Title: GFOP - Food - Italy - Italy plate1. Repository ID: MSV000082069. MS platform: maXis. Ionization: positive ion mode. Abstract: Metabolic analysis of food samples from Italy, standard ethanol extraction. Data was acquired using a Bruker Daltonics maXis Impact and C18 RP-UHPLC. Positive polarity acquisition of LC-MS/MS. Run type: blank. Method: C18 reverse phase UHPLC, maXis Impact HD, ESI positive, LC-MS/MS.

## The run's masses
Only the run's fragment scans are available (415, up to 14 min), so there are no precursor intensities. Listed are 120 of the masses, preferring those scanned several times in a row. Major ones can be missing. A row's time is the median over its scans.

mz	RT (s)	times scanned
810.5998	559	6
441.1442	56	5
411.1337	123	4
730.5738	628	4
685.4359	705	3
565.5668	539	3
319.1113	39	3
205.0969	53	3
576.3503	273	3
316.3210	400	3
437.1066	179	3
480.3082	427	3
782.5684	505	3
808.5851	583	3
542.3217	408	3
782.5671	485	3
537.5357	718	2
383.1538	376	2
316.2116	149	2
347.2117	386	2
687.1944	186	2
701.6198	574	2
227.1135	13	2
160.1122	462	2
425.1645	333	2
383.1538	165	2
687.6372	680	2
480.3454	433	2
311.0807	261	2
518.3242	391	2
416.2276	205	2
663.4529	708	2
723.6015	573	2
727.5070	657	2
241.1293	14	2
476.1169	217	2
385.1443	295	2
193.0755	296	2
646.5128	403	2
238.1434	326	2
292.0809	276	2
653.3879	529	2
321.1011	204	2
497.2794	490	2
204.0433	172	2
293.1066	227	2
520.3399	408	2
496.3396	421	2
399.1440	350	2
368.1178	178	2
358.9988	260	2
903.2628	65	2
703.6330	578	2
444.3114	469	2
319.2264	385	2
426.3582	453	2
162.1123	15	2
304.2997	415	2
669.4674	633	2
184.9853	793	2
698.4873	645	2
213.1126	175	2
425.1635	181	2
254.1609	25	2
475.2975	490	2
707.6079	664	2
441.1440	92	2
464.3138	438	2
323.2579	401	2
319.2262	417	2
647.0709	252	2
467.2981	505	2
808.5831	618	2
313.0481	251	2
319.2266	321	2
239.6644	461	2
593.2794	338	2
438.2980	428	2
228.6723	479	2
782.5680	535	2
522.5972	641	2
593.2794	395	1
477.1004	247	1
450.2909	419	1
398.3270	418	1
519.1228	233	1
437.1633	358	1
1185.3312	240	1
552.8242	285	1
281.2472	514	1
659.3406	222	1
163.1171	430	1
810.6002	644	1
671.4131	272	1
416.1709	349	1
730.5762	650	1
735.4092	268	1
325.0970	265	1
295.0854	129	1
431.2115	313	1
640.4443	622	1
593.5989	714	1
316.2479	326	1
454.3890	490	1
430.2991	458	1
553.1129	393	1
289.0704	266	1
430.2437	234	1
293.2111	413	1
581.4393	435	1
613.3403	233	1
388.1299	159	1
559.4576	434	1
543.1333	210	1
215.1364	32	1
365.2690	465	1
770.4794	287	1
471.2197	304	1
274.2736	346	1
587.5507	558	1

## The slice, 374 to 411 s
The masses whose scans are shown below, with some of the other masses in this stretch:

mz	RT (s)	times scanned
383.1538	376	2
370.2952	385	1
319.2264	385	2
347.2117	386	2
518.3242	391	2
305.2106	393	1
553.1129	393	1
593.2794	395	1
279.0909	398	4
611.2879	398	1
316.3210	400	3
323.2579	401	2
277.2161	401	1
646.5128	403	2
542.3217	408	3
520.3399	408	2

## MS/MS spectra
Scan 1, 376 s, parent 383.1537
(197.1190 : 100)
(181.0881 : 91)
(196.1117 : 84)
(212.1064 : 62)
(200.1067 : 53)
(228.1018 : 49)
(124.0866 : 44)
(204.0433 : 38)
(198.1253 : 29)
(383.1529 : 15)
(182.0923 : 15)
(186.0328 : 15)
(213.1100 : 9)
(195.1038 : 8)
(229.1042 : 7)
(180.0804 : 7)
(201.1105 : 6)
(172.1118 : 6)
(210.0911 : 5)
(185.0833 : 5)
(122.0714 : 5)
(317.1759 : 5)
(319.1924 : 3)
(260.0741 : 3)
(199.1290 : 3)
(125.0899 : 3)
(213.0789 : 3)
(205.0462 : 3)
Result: Tentative composition C20H23N4O2S+. (p = 0.78). Likely class: Benzene and substituted derivatives.
Fragment ions:
  122.0714 = C6H8N3+
  124.0866 = C6H10N3+
  172.1118 = C12H14N+
  197.1190 = C14H15N+•
  200.1067 = C13H14NO+
  210.0911 = C14H12NO+
  212.1064 = C14H14NO+
  228.1018 = C14H14NO2+
  317.1759 = C20H21N4+
  383.1529 = C20H23N4O2S+ precursor

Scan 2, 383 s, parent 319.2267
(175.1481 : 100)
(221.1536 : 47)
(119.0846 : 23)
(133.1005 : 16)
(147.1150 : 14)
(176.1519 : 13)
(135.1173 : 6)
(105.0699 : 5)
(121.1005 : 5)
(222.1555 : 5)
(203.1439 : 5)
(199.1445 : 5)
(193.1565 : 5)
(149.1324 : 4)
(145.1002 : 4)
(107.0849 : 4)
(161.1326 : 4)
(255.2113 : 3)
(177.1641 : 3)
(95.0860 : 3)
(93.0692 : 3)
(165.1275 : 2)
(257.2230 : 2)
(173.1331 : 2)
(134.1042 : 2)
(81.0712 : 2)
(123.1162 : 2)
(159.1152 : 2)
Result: Composition C20H31O3+; not identified further. (p = 0.99).
Fragment ions:
  105.0699 = C8H9+
  119.0846 = C9H11+
  121.1005 = C9H13+
  133.1005 = C10H13+
  135.1173 = C10H15+
  145.1002 = C11H13+
  149.1324 = C11H17+
  175.1481 = C13H19+
  221.1536 = C14H21O2+

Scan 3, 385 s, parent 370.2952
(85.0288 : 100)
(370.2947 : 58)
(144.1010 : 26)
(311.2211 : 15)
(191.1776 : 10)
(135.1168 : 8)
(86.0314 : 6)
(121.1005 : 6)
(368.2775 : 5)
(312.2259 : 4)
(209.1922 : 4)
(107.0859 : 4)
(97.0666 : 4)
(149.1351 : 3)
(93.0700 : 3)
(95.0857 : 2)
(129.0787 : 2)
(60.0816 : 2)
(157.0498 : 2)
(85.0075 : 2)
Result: [M+H]+ of CAR 14:1, C21H39NO4 (rule-based lipid annotation). Double-bond position and branching are not determined.
Fragment ions:
  85.0288 = C4H5O2+
  121.1005 = C9H13+
  135.1168 = C10H15+
  144.1010 = C7H14NO2+
  311.2211 = C18H31O4+
  370.2947 = C21H40NO4+ precursor

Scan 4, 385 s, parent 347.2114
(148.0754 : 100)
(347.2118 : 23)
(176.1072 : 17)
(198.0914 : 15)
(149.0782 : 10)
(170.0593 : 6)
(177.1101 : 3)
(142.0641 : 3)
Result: Likely formula C23H26N2O ([M+H]+, ion C23H27N2O+). (p = 0.93). Likely class: Naphthalenes.
Fragment ions:
  148.0754 = C9H10NO+
  170.0593 = C11H8NO+
  176.1072 = C11H14NO+
  198.0914 = C13H12NO+
  347.2118 = C23H27N2O+ precursor

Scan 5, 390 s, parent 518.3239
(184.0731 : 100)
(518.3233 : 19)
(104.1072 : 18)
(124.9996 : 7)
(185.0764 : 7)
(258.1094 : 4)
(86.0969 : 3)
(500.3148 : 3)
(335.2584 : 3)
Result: LPC 18:3, C26H48NO7P, [M+H]+; lysophosphatidylcholine by its class-specific fragments. The chain is known only by its carbons and double bonds.
Fragment ions:
  104.1072 = C5H14NO+
  124.9996 = C2H6O4P+
  184.0731 = C5H15NO4P+
  258.1094 = C8H21NO6P+
  518.3233 = C26H49NO7P+ precursor

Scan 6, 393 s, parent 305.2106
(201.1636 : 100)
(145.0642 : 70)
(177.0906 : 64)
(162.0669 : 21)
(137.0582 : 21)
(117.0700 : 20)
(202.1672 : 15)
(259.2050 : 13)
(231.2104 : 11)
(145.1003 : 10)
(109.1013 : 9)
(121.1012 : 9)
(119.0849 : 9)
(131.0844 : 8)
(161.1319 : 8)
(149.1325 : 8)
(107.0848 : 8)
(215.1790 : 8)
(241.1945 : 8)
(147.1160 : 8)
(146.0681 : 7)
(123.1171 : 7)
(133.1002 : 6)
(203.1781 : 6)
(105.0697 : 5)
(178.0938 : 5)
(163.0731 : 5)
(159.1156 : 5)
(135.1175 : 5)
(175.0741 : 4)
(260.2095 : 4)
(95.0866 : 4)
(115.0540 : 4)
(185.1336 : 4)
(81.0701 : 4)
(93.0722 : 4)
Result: Composition C19H29O3+; not identified further. (p = 1.00).
Fragment ions:
  105.0697 = C8H9+
  107.0848 = C8H11+
  109.1013 = C8H13+
  117.0700 = C9H9+
  119.0849 = C9H11+
  121.1012 = C9H13+
  123.1171 = C9H15+
  131.0844 = C10H11+
  133.1002 = C10H13+
  135.1175 = C10H15+
  145.0642 = C10H9O+
  145.1003 = C11H13+
  147.1160 = C11H15+
  149.1325 = C11H17+
  159.1156 = C12H15+
  161.1319 = C12H17+
  162.0669 = C10H10O2+•
  177.0906 = C11H13O2+
  201.1636 = C15H21+
  203.1781 = C15H23+
  215.1790 = C16H23+
  231.2104 = C17H27+
  241.1945 = C18H25+
  259.2050 = C18H27O+

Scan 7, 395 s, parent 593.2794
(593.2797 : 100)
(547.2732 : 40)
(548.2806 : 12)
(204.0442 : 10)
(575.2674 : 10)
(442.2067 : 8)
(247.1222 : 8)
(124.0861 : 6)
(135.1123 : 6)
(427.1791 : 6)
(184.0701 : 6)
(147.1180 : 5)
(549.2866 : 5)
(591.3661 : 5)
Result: Mass differences fit H2O to 575.2674, CH2O2 to 547.2732. By mass alone: 135.1123 C5H15N2O2+, 124.0861 C6H10N3+. Candidate ion formulas, none certain: C33H34FN8O2+, score 0.49; C30H35F2N8O3+, score 0.49. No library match.

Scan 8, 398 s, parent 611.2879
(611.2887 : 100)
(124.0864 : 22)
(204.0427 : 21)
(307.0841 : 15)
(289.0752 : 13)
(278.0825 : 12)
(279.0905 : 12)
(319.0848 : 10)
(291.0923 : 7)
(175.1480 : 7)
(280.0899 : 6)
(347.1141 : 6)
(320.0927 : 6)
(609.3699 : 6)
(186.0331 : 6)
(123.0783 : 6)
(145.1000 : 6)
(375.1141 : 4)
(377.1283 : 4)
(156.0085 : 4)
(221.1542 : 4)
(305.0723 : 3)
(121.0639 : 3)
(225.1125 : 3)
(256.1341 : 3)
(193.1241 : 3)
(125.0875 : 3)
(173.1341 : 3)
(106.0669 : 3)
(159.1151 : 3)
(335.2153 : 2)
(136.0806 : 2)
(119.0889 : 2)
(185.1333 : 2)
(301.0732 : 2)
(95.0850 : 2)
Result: By mass alone: 124.0864 C6H10N3+, 95.0850 C7H11+. No formula scored well. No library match.

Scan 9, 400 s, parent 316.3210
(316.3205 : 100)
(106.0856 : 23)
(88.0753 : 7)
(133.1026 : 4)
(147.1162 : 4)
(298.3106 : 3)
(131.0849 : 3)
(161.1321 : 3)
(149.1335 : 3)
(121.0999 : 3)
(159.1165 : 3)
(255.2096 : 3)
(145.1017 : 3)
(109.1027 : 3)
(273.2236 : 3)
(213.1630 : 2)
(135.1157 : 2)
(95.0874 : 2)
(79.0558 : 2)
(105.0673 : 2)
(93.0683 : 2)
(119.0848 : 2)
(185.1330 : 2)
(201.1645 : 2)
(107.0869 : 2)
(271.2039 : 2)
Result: Tentative composition C19H42NO2+.

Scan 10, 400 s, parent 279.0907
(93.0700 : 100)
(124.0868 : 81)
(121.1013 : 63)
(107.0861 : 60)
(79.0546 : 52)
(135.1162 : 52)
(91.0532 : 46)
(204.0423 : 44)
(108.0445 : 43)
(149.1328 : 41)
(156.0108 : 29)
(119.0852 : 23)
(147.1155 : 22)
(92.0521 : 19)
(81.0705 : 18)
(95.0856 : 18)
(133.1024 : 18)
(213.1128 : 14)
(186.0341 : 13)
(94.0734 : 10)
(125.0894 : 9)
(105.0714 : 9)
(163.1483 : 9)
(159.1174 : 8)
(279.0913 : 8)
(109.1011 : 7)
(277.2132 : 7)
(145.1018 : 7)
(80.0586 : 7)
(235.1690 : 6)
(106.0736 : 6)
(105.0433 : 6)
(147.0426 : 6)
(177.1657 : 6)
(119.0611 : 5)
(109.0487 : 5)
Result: [M+H]+ of C12H14N4O2S; best candidate, uncertain: Sulfisomidine, Cc1cc(NS(=O)(=O)c2ccc(N)cc2)nc(C)n1. (p = 0.58). Likely class: Benzene and substituted derivatives.
Fragment ions:
  79.0546 = C6H7+
  81.0705 = C6H9+
  91.0532 = C7H7+
  92.0521 = C3H10NS+
  93.0700 = C7H9+
  95.0856 = C7H11+
  107.0861 = C8H11+
  108.0445 = C6H6NO+
  109.1011 = C8H13+
  119.0611 = C7H7N2+
  119.0852 = C9H11+
  121.1013 = C9H13+
  124.0868 = C6H10N3+
  135.1162 = C10H15+
  156.0108 = C6H6NO2S+
  213.1128 = C12H13N4+
  279.0913 = C12H15N4O2S+ precursor
Ranked candidates for C12H14N4O2S [M+H]+:
  Sulfisomidine, Cc1cc(NS(=O)(=O)c2ccc(N)cc2)nc(C)n1: 0.58
  not listed: 0.42

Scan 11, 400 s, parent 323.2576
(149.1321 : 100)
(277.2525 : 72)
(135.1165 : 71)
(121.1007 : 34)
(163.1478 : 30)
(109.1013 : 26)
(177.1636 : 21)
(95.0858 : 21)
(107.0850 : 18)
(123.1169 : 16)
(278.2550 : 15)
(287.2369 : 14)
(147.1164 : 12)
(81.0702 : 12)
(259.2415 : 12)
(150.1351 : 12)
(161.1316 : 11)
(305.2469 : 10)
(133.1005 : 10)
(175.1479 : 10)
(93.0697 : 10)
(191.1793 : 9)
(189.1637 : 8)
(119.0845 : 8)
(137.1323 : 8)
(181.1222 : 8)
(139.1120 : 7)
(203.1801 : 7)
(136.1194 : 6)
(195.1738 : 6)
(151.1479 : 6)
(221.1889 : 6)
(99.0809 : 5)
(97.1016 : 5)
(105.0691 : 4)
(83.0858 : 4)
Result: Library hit: Imbricatolic Acid; C20H34O3; [M+H]+; C=C1CCC2C(C)(C(=O)O)CCCC2(C)C1CCC(C)CCO. Belongs to Lipids and lipid-like molecules > Prenol lipids.
Fragment ions:
  81.0702 = C6H9+
  83.0858 = C6H11+
  93.0697 = C7H9+
  95.0858 = C7H11+
  97.1016 = C7H13+
  99.0809 = C6H11O+
  105.0691 = C8H9+
  107.0850 = C8H11+
  109.1013 = C8H13+
  119.0845 = C9H11+
  121.1007 = C9H13+
  123.1169 = C9H15+
  133.1005 = C10H13+
  135.1165 = C10H15+
  137.1323 = C10H17+
  139.1120 = C9H15O+
  147.1164 = C11H15+
  149.1321 = C11H17+
  151.1479 = C11H19+
  161.1316 = C12H17+
  163.1478 = C12H19+
  175.1479 = C13H19+
  177.1636 = C13H21+
  181.1222 = C11H17O2+
  189.1637 = C14H21+
  191.1793 = C14H23+
  195.1738 = C13H23O+
  203.1801 = C15H23+
  221.1889 = C15H25O+
  259.2415 = C19H31+
  277.2525 = C19H33O+
  287.2369 = C20H31O+
  305.2469 = C20H33O2+

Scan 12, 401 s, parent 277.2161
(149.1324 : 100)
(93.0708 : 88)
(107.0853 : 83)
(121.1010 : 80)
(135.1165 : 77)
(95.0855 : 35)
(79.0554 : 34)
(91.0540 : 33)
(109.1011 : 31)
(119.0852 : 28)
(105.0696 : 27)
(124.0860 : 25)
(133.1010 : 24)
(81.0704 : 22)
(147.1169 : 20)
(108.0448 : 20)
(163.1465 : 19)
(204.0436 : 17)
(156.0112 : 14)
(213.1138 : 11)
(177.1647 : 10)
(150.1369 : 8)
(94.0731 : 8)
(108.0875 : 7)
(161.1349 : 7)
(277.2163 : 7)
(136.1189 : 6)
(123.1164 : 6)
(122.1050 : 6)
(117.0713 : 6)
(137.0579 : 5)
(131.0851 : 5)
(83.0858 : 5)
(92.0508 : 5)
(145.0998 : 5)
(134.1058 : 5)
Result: Composition C18H29O2+; not identified further. (p = 1.00). Likely class: Fatty Acyls.
Fragment ions:
  81.0704 = C6H9+
  83.0858 = C6H11+
  91.0540 = C7H7+
  95.0855 = C7H11+
  105.0696 = C8H9+
  107.0853 = C8H11+
  109.1011 = C8H13+
  119.0852 = C9H11+
  121.1010 = C9H13+
  123.1164 = C9H15+
  131.0851 = C10H11+
  133.1010 = C10H13+
  135.1165 = C10H15+
  147.1169 = C11H15+
  149.1324 = C11H17+
  277.2163 = C18H29O2+ precursor

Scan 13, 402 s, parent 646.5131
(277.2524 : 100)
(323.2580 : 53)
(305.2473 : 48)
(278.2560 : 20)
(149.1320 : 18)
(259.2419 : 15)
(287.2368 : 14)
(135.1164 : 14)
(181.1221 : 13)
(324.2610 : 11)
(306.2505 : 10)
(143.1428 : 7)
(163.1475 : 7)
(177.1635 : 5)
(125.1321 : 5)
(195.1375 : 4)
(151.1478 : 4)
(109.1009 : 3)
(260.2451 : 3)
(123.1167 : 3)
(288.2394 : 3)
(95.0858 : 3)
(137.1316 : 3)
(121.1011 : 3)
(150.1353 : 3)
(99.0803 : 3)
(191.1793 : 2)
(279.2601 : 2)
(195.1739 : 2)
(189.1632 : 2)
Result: By mass alone: 163.1475 C12H19+, 149.1320 C11H17+, 135.1164 C10H15+. No formula scored well. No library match.

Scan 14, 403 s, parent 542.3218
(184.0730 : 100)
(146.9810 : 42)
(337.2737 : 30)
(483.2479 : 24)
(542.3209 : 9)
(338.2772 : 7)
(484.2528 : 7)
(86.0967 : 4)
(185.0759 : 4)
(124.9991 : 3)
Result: Tentative composition C26H50NNaO7P+. (p = 0.87). Likely class: Glycerophospholipids.
Fragment ions:
  86.0967 = C5H12N+
  146.9810 = C2H5NaO4P+
  337.2737 = C21H37O3+
  483.2479 = C23H41NaO7P+
  542.3209 = C26H50NNaO7P+ precursor

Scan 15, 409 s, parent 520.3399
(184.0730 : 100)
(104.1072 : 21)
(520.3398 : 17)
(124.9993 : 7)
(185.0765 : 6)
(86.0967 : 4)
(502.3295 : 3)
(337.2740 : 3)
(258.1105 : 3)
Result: [M+H]+ of LPC 18:2, C26H50NO7P (rule-based lipid annotation).
Fragment ions:
  86.0967 = C5H12N+
  104.1072 = C5H14NO+
  124.9993 = C2H6O4P+
  184.0730 = C5H15NO4P+
  520.3398 = C26H51NO7P+ precursor

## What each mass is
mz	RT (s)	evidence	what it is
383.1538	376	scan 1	tentatively C20H23N4O2S+
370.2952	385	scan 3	CAR 14:1, C21H39NO4 [M+H]+
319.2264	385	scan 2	C20H31O3+
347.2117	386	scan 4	probably C23H26N2O [M+H]+
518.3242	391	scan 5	LPC 18:3, C26H48NO7P [M+H]+
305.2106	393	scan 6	C19H29O3+
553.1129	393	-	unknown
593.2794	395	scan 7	unknown
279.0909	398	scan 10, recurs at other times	tentatively Sulfisomidine, C12H14N4O2S [M+H]+, often an added standard (perhaps background, or a peak's tail)
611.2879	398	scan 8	unknown
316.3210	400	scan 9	tentatively C19H42NO2+
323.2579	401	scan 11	putatively Imbricatolic Acid, C20H34O3 [M+H]+
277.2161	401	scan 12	C18H29O2+
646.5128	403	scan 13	unknown
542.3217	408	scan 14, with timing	probably [M+Na]+ of the molecule that gives 520.3399 (LPC 18:2)
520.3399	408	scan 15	LPC 18:2, C26H50NO7P [M+H]+

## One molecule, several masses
- At 408 s, 2 masses probably come from one molecule, LPC 18:2 (C26H50NO7P): 520.3399 [M+H]+ and 542.3217 [M+Na]+.